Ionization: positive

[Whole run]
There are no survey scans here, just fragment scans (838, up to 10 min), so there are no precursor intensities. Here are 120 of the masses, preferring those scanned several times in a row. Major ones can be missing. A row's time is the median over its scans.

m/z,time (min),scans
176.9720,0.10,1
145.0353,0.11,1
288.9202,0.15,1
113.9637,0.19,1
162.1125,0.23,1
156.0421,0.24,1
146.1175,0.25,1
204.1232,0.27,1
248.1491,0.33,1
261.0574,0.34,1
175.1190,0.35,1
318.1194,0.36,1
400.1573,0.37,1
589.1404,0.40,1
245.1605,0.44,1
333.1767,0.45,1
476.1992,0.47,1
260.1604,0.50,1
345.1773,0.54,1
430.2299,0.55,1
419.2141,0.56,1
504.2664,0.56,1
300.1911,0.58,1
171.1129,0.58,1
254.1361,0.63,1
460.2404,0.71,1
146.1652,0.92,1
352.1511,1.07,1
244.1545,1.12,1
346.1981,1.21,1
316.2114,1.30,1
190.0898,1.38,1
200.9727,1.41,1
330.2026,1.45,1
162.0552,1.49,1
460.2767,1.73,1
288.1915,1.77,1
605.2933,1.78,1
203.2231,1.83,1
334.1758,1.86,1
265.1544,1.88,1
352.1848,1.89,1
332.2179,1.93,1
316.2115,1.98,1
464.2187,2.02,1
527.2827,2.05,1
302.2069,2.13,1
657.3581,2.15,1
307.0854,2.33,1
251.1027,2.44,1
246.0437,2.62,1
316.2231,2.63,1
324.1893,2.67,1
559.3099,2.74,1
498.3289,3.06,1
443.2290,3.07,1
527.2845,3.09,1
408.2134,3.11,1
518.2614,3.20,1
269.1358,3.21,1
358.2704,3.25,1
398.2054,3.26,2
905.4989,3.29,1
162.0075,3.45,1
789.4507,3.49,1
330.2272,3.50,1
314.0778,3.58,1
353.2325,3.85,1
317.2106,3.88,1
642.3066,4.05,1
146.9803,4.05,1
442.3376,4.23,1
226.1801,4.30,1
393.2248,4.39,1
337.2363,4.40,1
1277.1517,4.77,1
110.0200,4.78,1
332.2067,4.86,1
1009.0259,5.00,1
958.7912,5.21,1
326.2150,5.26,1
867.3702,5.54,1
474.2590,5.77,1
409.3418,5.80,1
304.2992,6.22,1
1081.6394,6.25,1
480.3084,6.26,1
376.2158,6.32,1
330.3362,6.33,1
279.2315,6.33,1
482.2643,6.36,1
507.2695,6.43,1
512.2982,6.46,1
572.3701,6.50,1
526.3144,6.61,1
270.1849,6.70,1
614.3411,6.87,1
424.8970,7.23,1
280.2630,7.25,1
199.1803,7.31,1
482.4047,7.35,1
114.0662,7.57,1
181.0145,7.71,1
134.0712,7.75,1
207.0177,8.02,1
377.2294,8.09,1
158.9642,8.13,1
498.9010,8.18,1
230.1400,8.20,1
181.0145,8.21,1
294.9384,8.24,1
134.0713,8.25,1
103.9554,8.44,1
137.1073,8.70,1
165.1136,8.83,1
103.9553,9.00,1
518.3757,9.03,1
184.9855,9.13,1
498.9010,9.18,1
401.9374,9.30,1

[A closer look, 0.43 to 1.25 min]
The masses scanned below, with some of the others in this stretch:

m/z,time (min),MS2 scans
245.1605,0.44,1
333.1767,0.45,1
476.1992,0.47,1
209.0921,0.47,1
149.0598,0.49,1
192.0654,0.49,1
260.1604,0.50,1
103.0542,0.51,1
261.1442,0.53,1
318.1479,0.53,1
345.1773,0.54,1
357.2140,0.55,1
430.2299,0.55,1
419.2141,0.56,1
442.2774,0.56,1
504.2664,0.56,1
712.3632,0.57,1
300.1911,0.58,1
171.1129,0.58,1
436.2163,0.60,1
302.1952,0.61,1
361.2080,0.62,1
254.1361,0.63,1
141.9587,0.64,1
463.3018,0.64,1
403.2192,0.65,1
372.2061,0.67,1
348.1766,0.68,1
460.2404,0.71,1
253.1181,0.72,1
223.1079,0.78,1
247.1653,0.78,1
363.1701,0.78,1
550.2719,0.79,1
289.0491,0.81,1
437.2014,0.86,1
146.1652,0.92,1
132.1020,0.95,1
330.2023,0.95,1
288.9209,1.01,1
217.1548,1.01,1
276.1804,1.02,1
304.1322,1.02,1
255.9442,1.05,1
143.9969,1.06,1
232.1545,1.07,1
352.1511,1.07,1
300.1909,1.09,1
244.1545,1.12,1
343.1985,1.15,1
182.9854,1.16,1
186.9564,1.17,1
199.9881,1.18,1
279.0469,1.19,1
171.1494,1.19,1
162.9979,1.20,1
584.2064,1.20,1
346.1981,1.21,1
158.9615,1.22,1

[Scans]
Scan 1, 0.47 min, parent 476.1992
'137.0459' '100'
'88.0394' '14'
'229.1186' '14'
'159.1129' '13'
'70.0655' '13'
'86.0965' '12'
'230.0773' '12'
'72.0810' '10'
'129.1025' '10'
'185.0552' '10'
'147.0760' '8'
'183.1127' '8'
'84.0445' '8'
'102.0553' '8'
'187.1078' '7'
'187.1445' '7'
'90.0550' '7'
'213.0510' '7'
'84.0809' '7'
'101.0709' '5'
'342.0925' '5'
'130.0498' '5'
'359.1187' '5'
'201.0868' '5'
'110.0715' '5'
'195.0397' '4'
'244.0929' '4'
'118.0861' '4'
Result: Fragments with one fitting formula: 159.1129 C7H15N2O2+, 147.0760 C5H11N2O3+, 137.0459 C5H5N4O+, 129.1025 C6H13N2O+, 102.0553 C4H8NO2+, 101.0709 C4H9N2O+, 90.0550 C3H8NO2+, 88.0394 C3H6NO2+, 86.0965 C5H12N+, 84.0809 C5H10N+, 84.0445 C4H6NO+, 72.0810 C4H10N+, 70.0655 C4H8N+. Formula candidates: C18H30N5O10+ 0.21.

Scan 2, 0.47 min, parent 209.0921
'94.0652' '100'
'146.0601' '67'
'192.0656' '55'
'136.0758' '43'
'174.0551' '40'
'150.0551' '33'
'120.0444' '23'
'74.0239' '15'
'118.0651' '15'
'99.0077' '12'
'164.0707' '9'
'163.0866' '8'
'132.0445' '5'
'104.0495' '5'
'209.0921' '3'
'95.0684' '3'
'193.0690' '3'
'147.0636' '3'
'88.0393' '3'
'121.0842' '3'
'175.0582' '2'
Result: Level 2: Kynurenine | C10H12N2O3 | [M+H]+ | Nc1ccccc1C(=O)CC(N)C(=O)O. Class: Organic oxygen compounds / Organooxygen compounds.
Peak formulas, by exact mass:
  209.0921 C10H13N2O3+ (precursor)
  192.0656 C10H10NO3+ (NH3 lost)
  174.0551 C10H8NO2+ (H2O + NH3 lost)
  164.0707 C9H10NO2+ (CH3NO lost)
  163.0866 C9H11N2O+ (CH2O2 lost)
  150.0551 C8H8NO2+ (C2H5NO lost)
  146.0601 C9H8NO+ (CH5NO2 lost)
  136.0758 C8H10NO+ (*CC(=O)c1ccccc1N)
  132.0445 C8H6NO+ (C2H7NO2 lost)
  120.0444 C7H6NO+ (*C(=O)c1ccccc1N)
  118.0651 C8H8N+ (C2H5NO3 lost)
  104.0495 C7H6N+
  99.0077 C4H3O3+
  94.0652 C6H8N+ (*c1ccccc1N)
  88.0393 C3H6NO2+
  74.0239 C2H4NO2+

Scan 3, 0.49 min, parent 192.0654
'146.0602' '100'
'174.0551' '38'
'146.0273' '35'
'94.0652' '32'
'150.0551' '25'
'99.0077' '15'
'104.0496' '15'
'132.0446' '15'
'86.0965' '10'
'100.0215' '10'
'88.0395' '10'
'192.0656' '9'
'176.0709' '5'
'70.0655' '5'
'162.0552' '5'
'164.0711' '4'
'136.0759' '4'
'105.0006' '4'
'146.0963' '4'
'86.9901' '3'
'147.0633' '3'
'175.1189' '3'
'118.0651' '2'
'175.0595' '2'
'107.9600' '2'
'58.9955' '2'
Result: Comes out with scan 2, and the two masses fit one molecule, C10H12N2O3, as [M+H]+ there and [M+H-NH3]+ here. That would make the ion C10H10NO3+.
Peak formulas, by exact mass:
  192.0656 C10H10NO3+ (precursor)
  174.0551 C10H8NO2+ (H2O lost)
  164.0711 C9H10NO2+ (CO lost)
  162.0552 C9H8NO2+ (CH2O lost)
  150.0551 C8H8NO2+ (C2H2O lost)
  146.0602 C9H8NO+ (CH2O2 lost)
  136.0759 C8H10NO+ (C2O2 lost)
  132.0446 C8H6NO+ (C2H4O2 lost)
  104.0496 C7H6N+ (C3H4O3 lost)
  99.0077 C4H3O3+ (C6H7N lost)
  94.0652 C6H8N+ (C4H2O3 lost)
  88.0395 C3H6NO2+

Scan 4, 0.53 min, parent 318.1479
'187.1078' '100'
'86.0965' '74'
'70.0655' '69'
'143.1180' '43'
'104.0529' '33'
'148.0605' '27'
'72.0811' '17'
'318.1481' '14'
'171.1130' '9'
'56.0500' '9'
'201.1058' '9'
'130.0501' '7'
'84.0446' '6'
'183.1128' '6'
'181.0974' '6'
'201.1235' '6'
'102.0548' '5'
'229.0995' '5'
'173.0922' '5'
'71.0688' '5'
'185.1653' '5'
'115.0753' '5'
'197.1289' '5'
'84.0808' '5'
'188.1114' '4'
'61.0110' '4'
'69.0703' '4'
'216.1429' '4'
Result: Likely formula C13H23N3O4S ([M+H]+, ion C13H24N3O4S+). (p = 0.72).
Peak formulas, by exact mass:
  318.1481 C13H24N3O4S+ (precursor)
  201.1235 C9H17N2O3+
  201.1058 C9H17N2OS+
  197.1289 C10H17N2O2+
  187.1078 C8H15N2O3+
  185.1653 C10H21N2O+
  183.1128 C9H15N2O2+
  181.0974 C9H13N2O2+
  173.0922 C7H13N2O3+
  171.1130 C8H15N2O2+
  148.0605 C5H10NO4+
  143.1180 C7H15N2O+
  130.0501 C5H8NO3+
  115.0753 C6H11O2+
  104.0529 C4H10NS+
  102.0548 C4H8NO2+
  86.0965 C5H12N+
  84.0808 C5H10N+
  84.0446 C4H6NO+
  72.0811 C4H10N+
  70.0655 C4H8N+
  61.0110 C2H5S+
  56.0500 C3H6N+
Structure candidates for C13H23N3O4S [M+H]+, most likely first:
  Met-Pro-Ala, CSCCC(N)C(=O)N1CCCC1C(=O)NC(C)C(=O)O 0.23
  CSCCC(N)C(=O)N1CCCC1C(=O)NCCC(=O)O (in silico) 0.06
  COC(=O)CNC(=O)C1CCCN1C(=O)C(N)CCSC (in silico) 0.03
  something else 0.68

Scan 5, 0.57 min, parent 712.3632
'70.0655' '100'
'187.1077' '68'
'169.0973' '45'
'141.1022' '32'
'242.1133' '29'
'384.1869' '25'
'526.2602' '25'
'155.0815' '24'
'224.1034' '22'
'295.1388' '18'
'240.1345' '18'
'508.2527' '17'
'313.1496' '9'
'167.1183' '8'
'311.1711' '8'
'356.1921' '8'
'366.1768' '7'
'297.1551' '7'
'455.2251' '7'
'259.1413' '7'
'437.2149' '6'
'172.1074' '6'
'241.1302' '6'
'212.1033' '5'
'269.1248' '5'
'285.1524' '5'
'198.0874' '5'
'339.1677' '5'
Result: Fragments with one fitting formula: 172.1074 C7H14N3O2+, 169.0973 C8H13N2O2+, 167.1183 C9H15N2O+, 155.0815 C7H11N2O2+, 141.1022 C7H13N2O+, 70.0655 C4H8N+.

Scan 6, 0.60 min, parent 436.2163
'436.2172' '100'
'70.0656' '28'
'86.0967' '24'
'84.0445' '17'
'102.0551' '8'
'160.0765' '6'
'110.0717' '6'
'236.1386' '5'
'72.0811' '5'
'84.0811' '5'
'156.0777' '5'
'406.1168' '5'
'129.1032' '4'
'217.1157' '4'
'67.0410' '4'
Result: Likely formula C18H31N5O6 ([M+Na]+, ion C18H31N5NaO6+). This ion alone may not settle the call. (p = 0.78).
Peak formulas, by exact mass:
  436.2172 C18H31N5NaO6+ (precursor)
  217.1157 C7H18N2NaO4+
  160.0765 C10H10NO+
  129.1032 C6H13N2O+
  110.0717 C5H8N3+
  102.0551 C4H8NO2+
  86.0967 C5H12N+
  84.0811 C5H10N+
  84.0445 C4H6NO+
  72.0811 C4H10N+
  70.0656 C4H8N+

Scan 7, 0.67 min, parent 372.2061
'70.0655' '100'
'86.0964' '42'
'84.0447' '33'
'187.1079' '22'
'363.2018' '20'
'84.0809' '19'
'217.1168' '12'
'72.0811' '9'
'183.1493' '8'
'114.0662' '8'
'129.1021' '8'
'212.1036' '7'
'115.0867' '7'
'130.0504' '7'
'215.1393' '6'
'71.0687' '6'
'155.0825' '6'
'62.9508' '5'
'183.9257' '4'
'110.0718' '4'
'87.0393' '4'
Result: Fragments with one fitting formula: 130.0504 C5H8NO3+, 129.1021 C6H13N2O+, 115.0867 C5H11N2O+, 114.0662 C4H8N3O+, 86.0964 C5H12N+, 84.0809 C5H10N+, 84.0447 C4H6NO+, 72.0811 C4H10N+, 70.0655 C4H8N+. Formula candidates: C16H30N5O3S+ 0.17.

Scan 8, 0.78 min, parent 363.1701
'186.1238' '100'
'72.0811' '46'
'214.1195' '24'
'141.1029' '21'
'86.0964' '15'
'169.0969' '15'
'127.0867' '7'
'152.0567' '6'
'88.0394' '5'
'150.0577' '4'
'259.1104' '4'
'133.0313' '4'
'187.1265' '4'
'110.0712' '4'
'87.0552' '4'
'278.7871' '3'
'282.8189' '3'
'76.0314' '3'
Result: [M+H]+ of C14H26N4O5S; a weak lead is Asn-Val-Met, CSCCC(NC(=O)C(NC(=O)C(N)CC(N)=O)C(C)C)C(=O)O or something close to it. (p = 0.60). Likely class: Polypeptides.
Peak formulas, by exact mass:
  259.1104 C11H19N2O3S+
  214.1195 C9H16N3O3+
  186.1238 C8H16N3O2+
  169.0969 C8H13N2O2+
  150.0577 C5H12NO2S+
  141.1029 C7H13N2O+
  133.0313 C5H9O2S+
  127.0867 C6H11N2O+
  88.0394 C3H6NO2+
  86.0964 C5H12N+
  72.0811 C4H10N+

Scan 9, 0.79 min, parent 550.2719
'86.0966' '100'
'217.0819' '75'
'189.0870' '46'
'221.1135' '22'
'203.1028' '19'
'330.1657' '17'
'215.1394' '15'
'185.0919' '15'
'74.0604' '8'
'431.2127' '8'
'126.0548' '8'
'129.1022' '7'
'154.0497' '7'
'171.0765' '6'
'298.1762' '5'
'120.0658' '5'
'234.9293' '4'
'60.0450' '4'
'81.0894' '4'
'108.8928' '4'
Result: Best ion formula, uncertain: C22H40N5O11+. A better scan would help confirm this. (p = 0.72).
Peak formulas, by exact mass:
  431.2127 C18H31N4O8+
  330.1657 C14H24N3O6+
  298.1762 C14H24N3O4+
  221.1135 C8H17N2O5+
  217.0819 C8H13N2O5+
  215.1394 C10H19N2O3+
  203.1028 C8H15N2O4+
  189.0870 C7H13N2O4+
  185.0919 C8H13N2O3+
  171.0765 C7H11N2O3+
  154.0497 C7H8NO3+
  129.1022 C6H13N2O+
  126.0548 C6H8NO2+
  120.0658 C4H10NO3+
  86.0966 C5H12N+
  74.0604 C3H8NO+
  60.0450 C2H6NO+

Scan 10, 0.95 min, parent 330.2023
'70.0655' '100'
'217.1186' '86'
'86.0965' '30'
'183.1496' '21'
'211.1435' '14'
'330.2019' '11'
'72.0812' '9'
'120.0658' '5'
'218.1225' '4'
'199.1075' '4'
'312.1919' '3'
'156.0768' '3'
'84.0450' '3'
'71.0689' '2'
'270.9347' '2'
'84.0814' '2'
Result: [M+H]+ of C15H27N3O5; a weak lead is Ile-Pro-Thr, CCC(C)C(N)C(=O)N1CCCC1C(=O)NC(C(=O)O)C(C)O or something close to it. (p = 0.61). Likely class: Carboxylic acids and derivatives.
Peak formulas, by exact mass:
  330.2019 C15H28N3O5+ (precursor)
  217.1186 C9H17N2O4+
  211.1435 C11H19N2O2+
  183.1496 C10H19N2O+
  120.0658 C4H10NO3+
  86.0965 C5H12N+
  72.0812 C4H10N+
  70.0655 C4H8N+

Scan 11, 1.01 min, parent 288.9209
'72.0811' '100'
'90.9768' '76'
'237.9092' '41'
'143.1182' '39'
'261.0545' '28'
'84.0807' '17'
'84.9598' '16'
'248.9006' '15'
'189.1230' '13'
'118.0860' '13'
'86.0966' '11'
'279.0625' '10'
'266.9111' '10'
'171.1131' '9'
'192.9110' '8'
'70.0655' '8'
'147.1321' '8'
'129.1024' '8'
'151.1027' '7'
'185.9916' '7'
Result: Likely inorganic or metal-containing ion. A better scan would help confirm this. (p = 0.78)

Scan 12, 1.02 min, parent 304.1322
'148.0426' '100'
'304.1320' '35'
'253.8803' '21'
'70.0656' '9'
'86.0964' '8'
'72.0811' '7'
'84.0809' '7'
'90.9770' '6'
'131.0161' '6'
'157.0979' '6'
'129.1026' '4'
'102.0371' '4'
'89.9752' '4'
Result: Best ion formula, uncertain: C12H22N3O4S+. (p = 0.64).
Peak formulas, by exact mass:
  304.1320 C12H22N3O4S+ (precursor)
  157.0979 C7H13N2O2+
  148.0426 C5H10NO2S+
  131.0161 C5H7O2S+
  129.1026 C6H13N2O+
  102.0371 C4H8NS+
  86.0964 C5H12N+
  84.0809 C5H10N+
  72.0811 C4H10N+
  70.0656 C4H8N+

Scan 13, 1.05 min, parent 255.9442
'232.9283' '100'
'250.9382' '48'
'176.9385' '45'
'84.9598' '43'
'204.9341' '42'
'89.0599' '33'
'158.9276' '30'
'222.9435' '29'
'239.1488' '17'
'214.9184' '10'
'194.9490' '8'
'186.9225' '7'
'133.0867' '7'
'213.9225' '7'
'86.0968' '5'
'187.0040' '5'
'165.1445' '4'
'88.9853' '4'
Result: Likely inorganic or metal-containing ion. (p = 0.80)

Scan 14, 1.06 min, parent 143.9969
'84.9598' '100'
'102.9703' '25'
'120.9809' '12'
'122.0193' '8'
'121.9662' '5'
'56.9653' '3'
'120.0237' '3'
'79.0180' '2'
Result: Likely inorganic or metal-containing ion. (p = 0.80)

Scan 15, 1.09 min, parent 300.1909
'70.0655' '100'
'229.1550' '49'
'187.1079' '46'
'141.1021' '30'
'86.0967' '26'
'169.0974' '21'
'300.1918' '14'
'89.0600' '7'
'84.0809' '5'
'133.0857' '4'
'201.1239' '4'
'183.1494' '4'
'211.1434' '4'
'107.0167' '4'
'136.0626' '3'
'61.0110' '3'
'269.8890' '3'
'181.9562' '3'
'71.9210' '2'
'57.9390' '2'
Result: [M+H]+ of C14H25N3O4; a weak lead is Ala-Pro-Ile, CCC(C)C(NC(=O)C1CCCN1C(=O)C(C)N)C(=O)O or something close to it. (p = 0.51).
Peak formulas, by exact mass:
  300.1918 C14H26N3O4+ (precursor)
  229.1550 C11H21N2O3+ (C3H5NO lost)
  187.1079 C8H15N2O3+
  169.0974 C8H13N2O2+
  141.1021 C7H13N2O+
  86.0967 C5H12N+
  84.0809 C5H10N+
  70.0655 C4H8N+

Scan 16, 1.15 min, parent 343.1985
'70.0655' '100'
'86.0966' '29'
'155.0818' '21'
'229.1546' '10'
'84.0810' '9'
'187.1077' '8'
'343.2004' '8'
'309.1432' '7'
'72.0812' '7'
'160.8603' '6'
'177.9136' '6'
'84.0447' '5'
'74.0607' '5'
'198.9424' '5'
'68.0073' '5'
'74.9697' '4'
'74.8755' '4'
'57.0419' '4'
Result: Likely formula C15H26N4O5 ([M+H]+, ion C15H27N4O5+). (p = 0.90).
Peak formulas, by exact mass:
  343.2004 C15H27N4O5+ (precursor)
  229.1546 C11H21N2O3+
  187.1077 C8H15N2O3+
  155.0818 C7H11N2O2+
  86.0966 C5H12N+
  84.0810 C5H10N+
  84.0447 C4H6NO+
  74.0607 C3H8NO+
  72.0812 C4H10N+
  70.0655 C4H8N+

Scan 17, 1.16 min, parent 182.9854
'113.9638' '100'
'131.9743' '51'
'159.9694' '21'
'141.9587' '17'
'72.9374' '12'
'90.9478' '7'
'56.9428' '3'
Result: Likely inorganic or metal-containing ion. (p = 0.80)

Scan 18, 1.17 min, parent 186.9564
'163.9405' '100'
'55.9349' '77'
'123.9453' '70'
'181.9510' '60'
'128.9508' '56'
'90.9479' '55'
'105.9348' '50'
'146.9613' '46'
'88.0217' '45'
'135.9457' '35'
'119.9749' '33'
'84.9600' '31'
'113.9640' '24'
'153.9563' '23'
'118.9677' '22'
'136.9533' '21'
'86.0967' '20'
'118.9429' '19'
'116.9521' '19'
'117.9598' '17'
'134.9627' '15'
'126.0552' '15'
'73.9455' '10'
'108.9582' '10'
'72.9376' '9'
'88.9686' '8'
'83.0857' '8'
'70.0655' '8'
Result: Likely inorganic or metal-containing ion. (p = 0.80)

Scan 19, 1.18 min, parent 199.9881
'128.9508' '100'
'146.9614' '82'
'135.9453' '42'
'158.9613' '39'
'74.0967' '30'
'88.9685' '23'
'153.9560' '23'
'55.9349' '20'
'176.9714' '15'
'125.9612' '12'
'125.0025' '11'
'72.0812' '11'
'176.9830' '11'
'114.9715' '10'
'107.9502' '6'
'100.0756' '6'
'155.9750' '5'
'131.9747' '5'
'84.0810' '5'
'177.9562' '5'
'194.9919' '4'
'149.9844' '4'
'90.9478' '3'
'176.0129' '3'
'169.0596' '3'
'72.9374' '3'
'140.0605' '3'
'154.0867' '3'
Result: Likely inorganic or metal-containing ion. (p = 0.80)

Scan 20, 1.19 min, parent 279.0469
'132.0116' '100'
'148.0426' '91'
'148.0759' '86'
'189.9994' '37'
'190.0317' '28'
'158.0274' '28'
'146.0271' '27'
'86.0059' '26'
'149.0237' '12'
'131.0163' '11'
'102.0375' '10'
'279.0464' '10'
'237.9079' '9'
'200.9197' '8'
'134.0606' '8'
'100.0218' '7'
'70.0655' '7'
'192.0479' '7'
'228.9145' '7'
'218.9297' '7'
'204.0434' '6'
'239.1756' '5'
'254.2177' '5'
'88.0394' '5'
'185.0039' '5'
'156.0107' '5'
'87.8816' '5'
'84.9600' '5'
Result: Likely formula C9H14N2O4S2 ([M+H]+, ion C9H15N2O4S2+). (p = 0.78).
Peak formulas, by exact mass:
  279.0464 C9H15N2O4S2+ (precursor)
  189.9994 C6H8NO2S2+ (C3H7NO2 lost)
  158.0274 C6H8NO2S+
  156.0107 C6H6NO2S+
  149.0237 C8H5O3+
  148.0759 C9H10NO+
  148.0426 C5H10NO2S+
  146.0271 C5H8NO2S+
  134.0606 C8H8NO+
  132.0116 C4H6NO2S+
  131.0163 C5H7O2S+
  102.0375 C4H8NS+
  100.0218 C4H6NS+
  88.0394 C3H6NO2+
  86.0059 C3H4NS+
  70.0655 C4H8N+
Structure candidates for C9H14N2O4S2 [M+H]+, most likely first:
  O=C(O)C1CSC(CC2NC(C(=O)O)CS2)N1 (in silico) 0.20
  something else 0.80

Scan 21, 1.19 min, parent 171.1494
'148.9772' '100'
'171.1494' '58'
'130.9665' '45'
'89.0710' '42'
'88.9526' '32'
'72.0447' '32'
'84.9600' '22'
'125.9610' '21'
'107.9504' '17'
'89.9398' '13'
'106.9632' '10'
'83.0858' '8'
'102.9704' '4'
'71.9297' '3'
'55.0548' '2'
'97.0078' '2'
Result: Best ion formula, uncertain: C9H19N2O+. Much of the strong signal is not assigned to this ion.

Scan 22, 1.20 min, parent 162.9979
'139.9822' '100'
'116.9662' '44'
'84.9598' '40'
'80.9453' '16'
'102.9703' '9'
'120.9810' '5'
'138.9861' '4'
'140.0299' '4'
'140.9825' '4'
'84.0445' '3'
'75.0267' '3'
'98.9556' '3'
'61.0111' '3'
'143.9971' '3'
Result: Likely inorganic or metal-containing ion. A better scan would help confirm this. (p = 0.78)

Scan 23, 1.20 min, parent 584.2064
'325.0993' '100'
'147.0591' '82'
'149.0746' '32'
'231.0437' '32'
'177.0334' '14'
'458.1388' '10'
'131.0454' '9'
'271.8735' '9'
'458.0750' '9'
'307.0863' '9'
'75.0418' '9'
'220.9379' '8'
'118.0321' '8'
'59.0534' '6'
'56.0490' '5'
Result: Likely formula C21H37N5O10S2 ([M+H]+, ion C21H38N5O10S2+). (p = 0.88). Likely class: Carboxylic acids and derivatives.
Peak formulas, by exact mass:
  458.1388 C14H28N5O8S2+
  149.0746 C5H13N2OS+
  147.0591 C5H11N2OS+
  131.0454 C4H7N2O3+
  118.0321 C4H8NOS+
  56.0490 C3H6N+
Structure candidates for C21H37N5O10S2 [M+H]+, most likely first:
  CC(C)(CO)C(O)C(=O)NCCC(=O)NCCSSCC(NC(=O)CCC(N)C(=O)O)C(=O)NCC(=O)O (in silico) 0.20
  something else 0.80

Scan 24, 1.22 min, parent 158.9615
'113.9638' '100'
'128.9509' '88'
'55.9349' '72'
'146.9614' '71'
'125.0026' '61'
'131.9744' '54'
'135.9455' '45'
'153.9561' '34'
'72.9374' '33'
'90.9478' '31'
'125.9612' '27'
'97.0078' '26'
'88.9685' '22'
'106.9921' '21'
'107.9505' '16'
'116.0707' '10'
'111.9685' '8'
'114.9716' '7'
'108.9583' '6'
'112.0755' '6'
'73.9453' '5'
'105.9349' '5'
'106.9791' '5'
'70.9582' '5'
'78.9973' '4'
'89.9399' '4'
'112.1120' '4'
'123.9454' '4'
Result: Likely salt cluster ion. (p = 0.80)

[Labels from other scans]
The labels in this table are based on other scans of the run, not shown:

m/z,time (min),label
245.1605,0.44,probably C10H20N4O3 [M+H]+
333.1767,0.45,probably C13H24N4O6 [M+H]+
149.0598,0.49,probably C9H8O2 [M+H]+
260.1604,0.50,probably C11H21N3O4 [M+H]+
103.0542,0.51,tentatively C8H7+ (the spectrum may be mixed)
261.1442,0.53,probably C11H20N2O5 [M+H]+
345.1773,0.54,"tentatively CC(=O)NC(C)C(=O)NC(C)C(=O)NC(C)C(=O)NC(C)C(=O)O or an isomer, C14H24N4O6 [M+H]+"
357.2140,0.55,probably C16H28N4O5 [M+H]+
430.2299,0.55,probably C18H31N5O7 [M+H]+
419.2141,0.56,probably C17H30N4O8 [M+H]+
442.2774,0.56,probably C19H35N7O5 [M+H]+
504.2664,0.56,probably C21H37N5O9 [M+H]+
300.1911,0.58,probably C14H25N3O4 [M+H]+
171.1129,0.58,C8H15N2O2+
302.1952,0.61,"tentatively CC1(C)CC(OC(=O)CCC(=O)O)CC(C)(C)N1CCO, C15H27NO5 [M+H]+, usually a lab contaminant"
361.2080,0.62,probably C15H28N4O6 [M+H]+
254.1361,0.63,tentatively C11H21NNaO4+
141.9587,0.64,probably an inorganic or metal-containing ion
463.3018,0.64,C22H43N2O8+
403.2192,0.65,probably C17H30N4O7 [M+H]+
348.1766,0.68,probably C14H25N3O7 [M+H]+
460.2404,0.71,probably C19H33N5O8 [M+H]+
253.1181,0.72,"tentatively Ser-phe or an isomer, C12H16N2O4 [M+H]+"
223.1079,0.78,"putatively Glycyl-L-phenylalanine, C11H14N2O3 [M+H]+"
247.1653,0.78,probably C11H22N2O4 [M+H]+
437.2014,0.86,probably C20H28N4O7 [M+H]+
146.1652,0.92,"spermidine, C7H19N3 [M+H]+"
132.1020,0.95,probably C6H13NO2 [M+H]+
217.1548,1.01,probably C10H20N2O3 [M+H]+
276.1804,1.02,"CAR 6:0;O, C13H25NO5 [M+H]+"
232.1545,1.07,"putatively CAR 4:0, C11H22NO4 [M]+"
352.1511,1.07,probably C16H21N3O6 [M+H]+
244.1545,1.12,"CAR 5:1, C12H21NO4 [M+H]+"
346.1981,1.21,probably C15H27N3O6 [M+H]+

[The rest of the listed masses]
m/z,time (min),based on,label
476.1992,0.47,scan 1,no label
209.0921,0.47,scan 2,"putatively Kynurenine, C10H12N2O3 [M+H]+"
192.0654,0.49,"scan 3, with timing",probably [M+H-NH3]+ of the molecule that gives 209.0921 (putatively Kynurenine)
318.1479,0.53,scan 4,probably C13H23N3O4S [M+H]+
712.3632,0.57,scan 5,no label
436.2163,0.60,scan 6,probably C18H31N5O6 [M+Na]+
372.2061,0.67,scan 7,no label
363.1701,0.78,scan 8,"tentatively Asn-Val-Met or an isomer, C14H26N4O5S [M+H]+"
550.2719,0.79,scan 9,tentatively C22H40N5O11+
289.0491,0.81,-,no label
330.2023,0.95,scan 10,"tentatively Ile-Pro-Thr or an isomer, C15H27N3O5 [M+H]+"
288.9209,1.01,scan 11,probably an inorganic or metal-containing ion
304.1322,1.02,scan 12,tentatively C12H22N3O4S+
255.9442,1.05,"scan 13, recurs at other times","probably an inorganic or metal-containing ion (perhaps background, or a peak's tail)"
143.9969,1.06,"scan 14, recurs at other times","probably an inorganic or metal-containing ion (perhaps background, or a peak's tail)"
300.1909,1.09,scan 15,"tentatively Ala-Pro-Ile or an isomer, C14H25N3O4 [M+H]+"
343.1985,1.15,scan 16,probably C15H26N4O5 [M+H]+
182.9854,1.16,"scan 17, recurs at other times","probably an inorganic or metal-containing ion (perhaps background, or a peak's tail)"
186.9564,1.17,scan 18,probably an inorganic or metal-containing ion
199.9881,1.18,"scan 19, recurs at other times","probably an inorganic or metal-containing ion (perhaps background, or a peak's tail)"
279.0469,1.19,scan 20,probably C9H14N2O4S2 [M+H]+
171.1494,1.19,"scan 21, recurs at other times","tentatively C9H19N2O+ (the spectrum may be mixed) (perhaps background, or a peak's tail)"
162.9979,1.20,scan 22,probably an inorganic or metal-containing ion
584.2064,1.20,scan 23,probably C21H37N5O10S2 [M+H]+
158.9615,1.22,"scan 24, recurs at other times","probably a salt cluster ion (perhaps background, or a peak's tail)"

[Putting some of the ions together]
- At 0.47 min, 2 masses probably come from one molecule, putatively Kynurenine (C10H12N2O3): 209.0921 [M+H]+ and 192.0654 [M+H-NH3]+.